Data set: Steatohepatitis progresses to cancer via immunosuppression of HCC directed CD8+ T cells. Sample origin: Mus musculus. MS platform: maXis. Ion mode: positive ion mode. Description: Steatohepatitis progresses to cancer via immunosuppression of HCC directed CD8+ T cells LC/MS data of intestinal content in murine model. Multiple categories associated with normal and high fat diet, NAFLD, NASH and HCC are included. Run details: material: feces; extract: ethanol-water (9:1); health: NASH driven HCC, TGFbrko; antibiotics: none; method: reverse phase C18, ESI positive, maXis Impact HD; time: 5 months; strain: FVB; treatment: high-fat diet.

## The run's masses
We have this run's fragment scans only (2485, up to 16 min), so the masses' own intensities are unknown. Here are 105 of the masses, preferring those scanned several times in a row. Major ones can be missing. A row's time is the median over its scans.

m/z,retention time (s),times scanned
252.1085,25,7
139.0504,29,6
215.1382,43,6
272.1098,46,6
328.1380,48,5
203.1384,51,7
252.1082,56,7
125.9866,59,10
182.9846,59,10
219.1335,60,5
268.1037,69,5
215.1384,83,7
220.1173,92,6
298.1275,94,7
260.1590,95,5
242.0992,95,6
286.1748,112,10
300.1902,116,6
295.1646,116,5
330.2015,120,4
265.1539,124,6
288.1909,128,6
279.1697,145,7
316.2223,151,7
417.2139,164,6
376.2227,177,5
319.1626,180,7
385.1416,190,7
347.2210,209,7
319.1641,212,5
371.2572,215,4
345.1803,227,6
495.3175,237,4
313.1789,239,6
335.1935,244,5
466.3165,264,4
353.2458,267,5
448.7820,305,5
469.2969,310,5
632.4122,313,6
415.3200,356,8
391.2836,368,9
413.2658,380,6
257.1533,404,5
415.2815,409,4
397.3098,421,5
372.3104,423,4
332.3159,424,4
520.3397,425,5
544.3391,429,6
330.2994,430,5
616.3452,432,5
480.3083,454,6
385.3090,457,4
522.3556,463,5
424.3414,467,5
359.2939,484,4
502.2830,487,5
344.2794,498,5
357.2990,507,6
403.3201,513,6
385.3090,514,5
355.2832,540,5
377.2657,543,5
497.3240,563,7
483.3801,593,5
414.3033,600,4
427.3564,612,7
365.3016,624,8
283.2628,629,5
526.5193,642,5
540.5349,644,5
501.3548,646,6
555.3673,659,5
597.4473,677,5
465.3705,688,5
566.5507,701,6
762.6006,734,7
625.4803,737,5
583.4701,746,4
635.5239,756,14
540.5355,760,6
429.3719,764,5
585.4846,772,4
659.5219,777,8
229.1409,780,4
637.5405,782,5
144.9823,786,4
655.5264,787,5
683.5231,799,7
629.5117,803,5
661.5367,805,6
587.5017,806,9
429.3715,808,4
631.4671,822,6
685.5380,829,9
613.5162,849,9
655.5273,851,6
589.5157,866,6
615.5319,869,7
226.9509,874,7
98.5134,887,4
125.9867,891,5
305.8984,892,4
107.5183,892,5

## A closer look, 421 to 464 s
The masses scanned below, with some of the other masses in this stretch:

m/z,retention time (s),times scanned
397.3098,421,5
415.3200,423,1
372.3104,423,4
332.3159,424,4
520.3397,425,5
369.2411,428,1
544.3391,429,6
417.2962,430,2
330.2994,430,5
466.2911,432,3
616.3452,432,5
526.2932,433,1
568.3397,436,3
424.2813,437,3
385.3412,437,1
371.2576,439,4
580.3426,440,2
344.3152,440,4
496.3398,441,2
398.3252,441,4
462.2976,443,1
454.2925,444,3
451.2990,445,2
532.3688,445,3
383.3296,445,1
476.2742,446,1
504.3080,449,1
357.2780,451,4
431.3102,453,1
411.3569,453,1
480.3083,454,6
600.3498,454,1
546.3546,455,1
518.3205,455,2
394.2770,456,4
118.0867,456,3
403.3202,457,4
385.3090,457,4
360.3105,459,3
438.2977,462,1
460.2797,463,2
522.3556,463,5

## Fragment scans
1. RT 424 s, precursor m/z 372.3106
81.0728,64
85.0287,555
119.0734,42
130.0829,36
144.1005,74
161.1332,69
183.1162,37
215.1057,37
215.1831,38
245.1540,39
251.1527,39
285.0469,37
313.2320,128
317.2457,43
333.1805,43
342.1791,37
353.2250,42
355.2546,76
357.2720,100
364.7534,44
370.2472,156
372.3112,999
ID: Ion formula C21H42NO4+; adduct and structure open. Confidence 0.95.

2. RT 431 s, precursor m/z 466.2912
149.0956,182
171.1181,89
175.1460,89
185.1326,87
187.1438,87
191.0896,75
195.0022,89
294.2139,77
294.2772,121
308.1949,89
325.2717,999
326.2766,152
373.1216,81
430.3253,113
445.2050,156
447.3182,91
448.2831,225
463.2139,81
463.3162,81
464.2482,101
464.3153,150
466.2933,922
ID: LPE 17:1, C22H44NO7P, [M+H]+; lysophosphatidylethanolamine by its class-specific fragments.

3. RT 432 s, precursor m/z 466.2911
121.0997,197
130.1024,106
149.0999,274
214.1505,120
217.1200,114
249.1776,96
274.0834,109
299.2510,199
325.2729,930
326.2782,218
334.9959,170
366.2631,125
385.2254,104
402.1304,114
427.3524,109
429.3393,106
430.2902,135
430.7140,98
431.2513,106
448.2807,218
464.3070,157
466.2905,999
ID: Peaks explained: 448.2807 C22H43NO6P+, 366.2631 C21H36NO4+, 325.2729 C20H37O3+. Level 3: LPE 17:1 | C22H44NO7P | [M+H]+.

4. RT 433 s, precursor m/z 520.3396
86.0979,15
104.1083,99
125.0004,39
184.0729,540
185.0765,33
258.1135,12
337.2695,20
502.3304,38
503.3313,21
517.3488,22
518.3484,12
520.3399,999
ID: Assigned product ions: 502.3304 C26H49NO6P+, 184.0729 C5H15NO4P+, 125.0004 C2H6O4P+. Lipid: LPC 18:2 (C26H50NO7P, [M+H]+).

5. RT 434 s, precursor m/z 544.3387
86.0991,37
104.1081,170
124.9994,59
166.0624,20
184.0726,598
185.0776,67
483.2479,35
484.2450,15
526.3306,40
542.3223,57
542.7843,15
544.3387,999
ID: Lipid: LPC 20:4 (C28H50NO7P, [M+H]+). The chain is known only by its carbons and double bonds.

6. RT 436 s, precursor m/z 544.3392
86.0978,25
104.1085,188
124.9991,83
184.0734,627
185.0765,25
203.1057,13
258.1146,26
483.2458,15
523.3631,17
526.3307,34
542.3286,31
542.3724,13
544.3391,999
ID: Fragment formulas: 526.3307 C28H49NO6P+, 184.0734 C5H15NO4P+, 124.9991 C2H6O4P+. lysophosphatidylcholine; LPC 20:4; C28H50NO7P; [M+H]+.

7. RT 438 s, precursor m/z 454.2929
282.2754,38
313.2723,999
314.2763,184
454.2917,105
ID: Fragments are those of a lysophosphatidylethanolamine. Mass fits LPE 16:0, C21H44NO7P, as [M+H]+.

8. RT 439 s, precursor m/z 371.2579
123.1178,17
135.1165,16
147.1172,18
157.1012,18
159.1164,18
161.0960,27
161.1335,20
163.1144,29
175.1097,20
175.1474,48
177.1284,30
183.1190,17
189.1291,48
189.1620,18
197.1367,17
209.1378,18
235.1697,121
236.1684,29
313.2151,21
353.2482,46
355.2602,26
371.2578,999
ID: Assigned ions: 353.2482 C24H33O2+, 235.1697 C15H23O2+, 175.1474 C13H19+. Ion formula C24H35O3+; adduct and structure open. Confidence 0.99.

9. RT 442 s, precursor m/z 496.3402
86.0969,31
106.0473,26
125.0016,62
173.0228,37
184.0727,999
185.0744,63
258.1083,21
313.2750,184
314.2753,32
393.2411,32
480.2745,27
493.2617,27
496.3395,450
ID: Ion formula C24H51NO7P+; adduct and structure open. A better scan would help confirm this. Confidence 0.94.

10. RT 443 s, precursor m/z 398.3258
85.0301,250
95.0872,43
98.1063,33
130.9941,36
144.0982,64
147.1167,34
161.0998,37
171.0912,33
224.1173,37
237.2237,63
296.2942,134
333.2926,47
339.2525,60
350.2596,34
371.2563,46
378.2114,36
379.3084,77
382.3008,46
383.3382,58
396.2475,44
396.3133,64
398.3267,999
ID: Mass differences fit C3H9N to 339.2525. Peaks explained: 339.2525 C20H35O4+, 296.2942 C19H38NO+, 147.1167 C11H15+. Best ion formula, uncertain: C23H44NO4+.

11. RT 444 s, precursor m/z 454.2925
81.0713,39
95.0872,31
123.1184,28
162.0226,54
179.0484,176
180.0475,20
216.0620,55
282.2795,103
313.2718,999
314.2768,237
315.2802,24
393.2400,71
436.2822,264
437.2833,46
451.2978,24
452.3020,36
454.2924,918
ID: Assigned product ions: 436.2822 C21H43NO6P+, 393.2400 C19H38O6P+, 282.2795 C18H36NO+. Lipid: LPE 16:0 (C21H44NO7P, [M+H]+).

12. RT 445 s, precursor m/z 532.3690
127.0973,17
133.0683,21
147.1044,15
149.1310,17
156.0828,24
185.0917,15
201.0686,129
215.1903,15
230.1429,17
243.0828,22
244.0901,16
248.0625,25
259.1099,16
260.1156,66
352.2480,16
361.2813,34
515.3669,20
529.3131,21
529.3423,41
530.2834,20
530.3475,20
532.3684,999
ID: Fragments with one fitting formula: 127.0973 C5H11N4+. Formula: undetermined. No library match.

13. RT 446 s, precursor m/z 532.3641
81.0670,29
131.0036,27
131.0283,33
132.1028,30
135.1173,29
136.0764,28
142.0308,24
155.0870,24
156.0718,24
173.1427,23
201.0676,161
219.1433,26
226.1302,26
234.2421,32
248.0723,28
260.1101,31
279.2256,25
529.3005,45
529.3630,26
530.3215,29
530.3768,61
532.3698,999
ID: Fragments with one fitting formula: 136.0764 C8H10NO+, 135.1173 C10H15+, 132.1028 C6H14NO2+. Commonly read as 136.0764 (tyrosine immonium), though other structures fit. Formula: undetermined. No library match.

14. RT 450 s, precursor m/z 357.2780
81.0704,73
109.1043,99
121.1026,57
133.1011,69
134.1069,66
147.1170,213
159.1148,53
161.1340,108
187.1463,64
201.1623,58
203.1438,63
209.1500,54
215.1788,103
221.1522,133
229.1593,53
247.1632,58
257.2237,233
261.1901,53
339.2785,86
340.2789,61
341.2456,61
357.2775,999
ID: Ion formula C24H37O2+; adduct and structure open.

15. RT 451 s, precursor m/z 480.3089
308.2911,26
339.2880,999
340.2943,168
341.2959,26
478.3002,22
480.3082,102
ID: [M+H]+ of LPE 18:1, C23H46NO7P (rule-based lipid annotation).

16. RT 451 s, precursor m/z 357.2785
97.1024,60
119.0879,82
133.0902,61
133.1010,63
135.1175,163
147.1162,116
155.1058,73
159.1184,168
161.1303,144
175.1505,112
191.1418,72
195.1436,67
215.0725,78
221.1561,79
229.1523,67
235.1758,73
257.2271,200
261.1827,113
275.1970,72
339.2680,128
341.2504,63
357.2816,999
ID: Mass differences fit H2O to 339.2680. Fragments with one fitting formula: 135.1175 C10H15+, 133.1010 C10H13+. Formula: undetermined. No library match.

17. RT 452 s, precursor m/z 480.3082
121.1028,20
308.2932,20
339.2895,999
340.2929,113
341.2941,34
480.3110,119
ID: Level 3: LPE 18:1 | C23H46NO7P | [M+H]+. The chain is known only by its carbons and double bonds.

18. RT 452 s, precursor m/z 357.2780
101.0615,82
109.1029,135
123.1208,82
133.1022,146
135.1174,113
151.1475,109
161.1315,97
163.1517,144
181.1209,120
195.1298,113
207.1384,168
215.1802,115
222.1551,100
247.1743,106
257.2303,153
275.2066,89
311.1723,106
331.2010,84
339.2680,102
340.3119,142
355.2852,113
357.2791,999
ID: Mass differences fit H2O to 339.2680. Ion formula C24H37O2+; adduct and structure open.

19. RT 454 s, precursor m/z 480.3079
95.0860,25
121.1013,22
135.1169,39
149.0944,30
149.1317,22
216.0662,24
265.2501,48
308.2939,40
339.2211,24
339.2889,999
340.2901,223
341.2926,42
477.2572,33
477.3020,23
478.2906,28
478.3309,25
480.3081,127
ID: Level 3: LPE 18:1 | C23H46NO7P | [M+H]+. The chain is known only by its carbons and double bonds.

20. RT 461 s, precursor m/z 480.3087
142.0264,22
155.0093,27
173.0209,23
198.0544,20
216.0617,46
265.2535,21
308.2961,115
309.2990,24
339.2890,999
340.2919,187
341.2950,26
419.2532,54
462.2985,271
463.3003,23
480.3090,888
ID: Assigned product ions: 462.2985 C23H45NO6P+, 339.2890 C21H39O3+, 308.2961 C20H38NO+. Fragments are those of a lysophosphatidylethanolamine. Mass fits LPE 18:1, C23H46NO7P, as [M+H]+.

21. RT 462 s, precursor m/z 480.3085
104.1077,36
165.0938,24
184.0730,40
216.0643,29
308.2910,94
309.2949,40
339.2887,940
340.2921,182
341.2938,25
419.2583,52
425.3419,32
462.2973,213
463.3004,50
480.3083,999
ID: Fragment formulas: 462.2973 C23H45NO6P+, 339.2887 C21H39O3+. lysophosphatidylethanolamine; LPE 18:1; C23H46NO7P; [M+H]+.

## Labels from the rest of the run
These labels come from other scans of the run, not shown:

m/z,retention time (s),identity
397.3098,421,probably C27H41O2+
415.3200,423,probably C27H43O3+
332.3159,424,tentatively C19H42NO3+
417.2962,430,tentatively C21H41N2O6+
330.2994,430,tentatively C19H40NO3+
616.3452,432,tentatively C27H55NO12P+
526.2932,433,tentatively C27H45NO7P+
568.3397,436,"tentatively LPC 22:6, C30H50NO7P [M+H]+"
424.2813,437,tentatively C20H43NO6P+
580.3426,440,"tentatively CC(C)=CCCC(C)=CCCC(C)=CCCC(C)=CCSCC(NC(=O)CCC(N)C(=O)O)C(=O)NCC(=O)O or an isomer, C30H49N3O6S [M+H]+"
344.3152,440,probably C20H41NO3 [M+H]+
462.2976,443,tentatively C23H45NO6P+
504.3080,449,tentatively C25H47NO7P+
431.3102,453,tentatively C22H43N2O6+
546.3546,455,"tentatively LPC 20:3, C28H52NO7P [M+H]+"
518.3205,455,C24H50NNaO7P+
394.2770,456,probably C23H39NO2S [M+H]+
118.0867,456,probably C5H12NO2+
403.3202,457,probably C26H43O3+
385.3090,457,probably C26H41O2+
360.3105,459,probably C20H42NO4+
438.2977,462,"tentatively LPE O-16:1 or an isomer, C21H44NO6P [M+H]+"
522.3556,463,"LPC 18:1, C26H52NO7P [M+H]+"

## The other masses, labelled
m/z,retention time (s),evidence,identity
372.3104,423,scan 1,C21H42NO4+
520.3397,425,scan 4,"LPC 18:2, C26H50NO7P [M+H]+"
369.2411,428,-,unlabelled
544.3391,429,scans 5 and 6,"LPC 20:4, C28H50NO7P [M+H]+"
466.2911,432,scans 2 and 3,"LPE 17:1, C22H44NO7P [M+H]+"
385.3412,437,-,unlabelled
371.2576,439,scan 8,C24H35O3+
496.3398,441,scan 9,probably C24H51NO7P+
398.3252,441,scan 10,tentatively C23H44NO4+
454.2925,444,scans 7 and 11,"LPE 16:0, C21H44NO7P [M+H]+"
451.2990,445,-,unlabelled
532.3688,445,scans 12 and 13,unlabelled
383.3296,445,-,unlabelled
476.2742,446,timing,probably [M+Na]+ of the molecule that gives 454.2925 (LPE 16:0)
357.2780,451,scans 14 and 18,probably C24H37O2+
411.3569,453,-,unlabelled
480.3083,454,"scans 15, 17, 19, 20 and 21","LPE 18:1, C23H46NO7P [M+H]+"
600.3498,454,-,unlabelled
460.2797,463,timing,probably [M+Na]+ of the molecule that gives 438.2977 (tentatively LPE O-16:1 or an isomer)

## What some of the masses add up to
- At 444 s, 2 masses probably come from one molecule, LPE 16:0 (C21H44NO7P): 454.2925 [M+H]+ and 476.2742 [M+Na]+.
- At 462 s, 2 masses probably come from one molecule, tentatively LPE O-16:1 or an isomer (C21H44NO6P): 438.2977 [M+H]+ and 460.2797 [M+Na]+.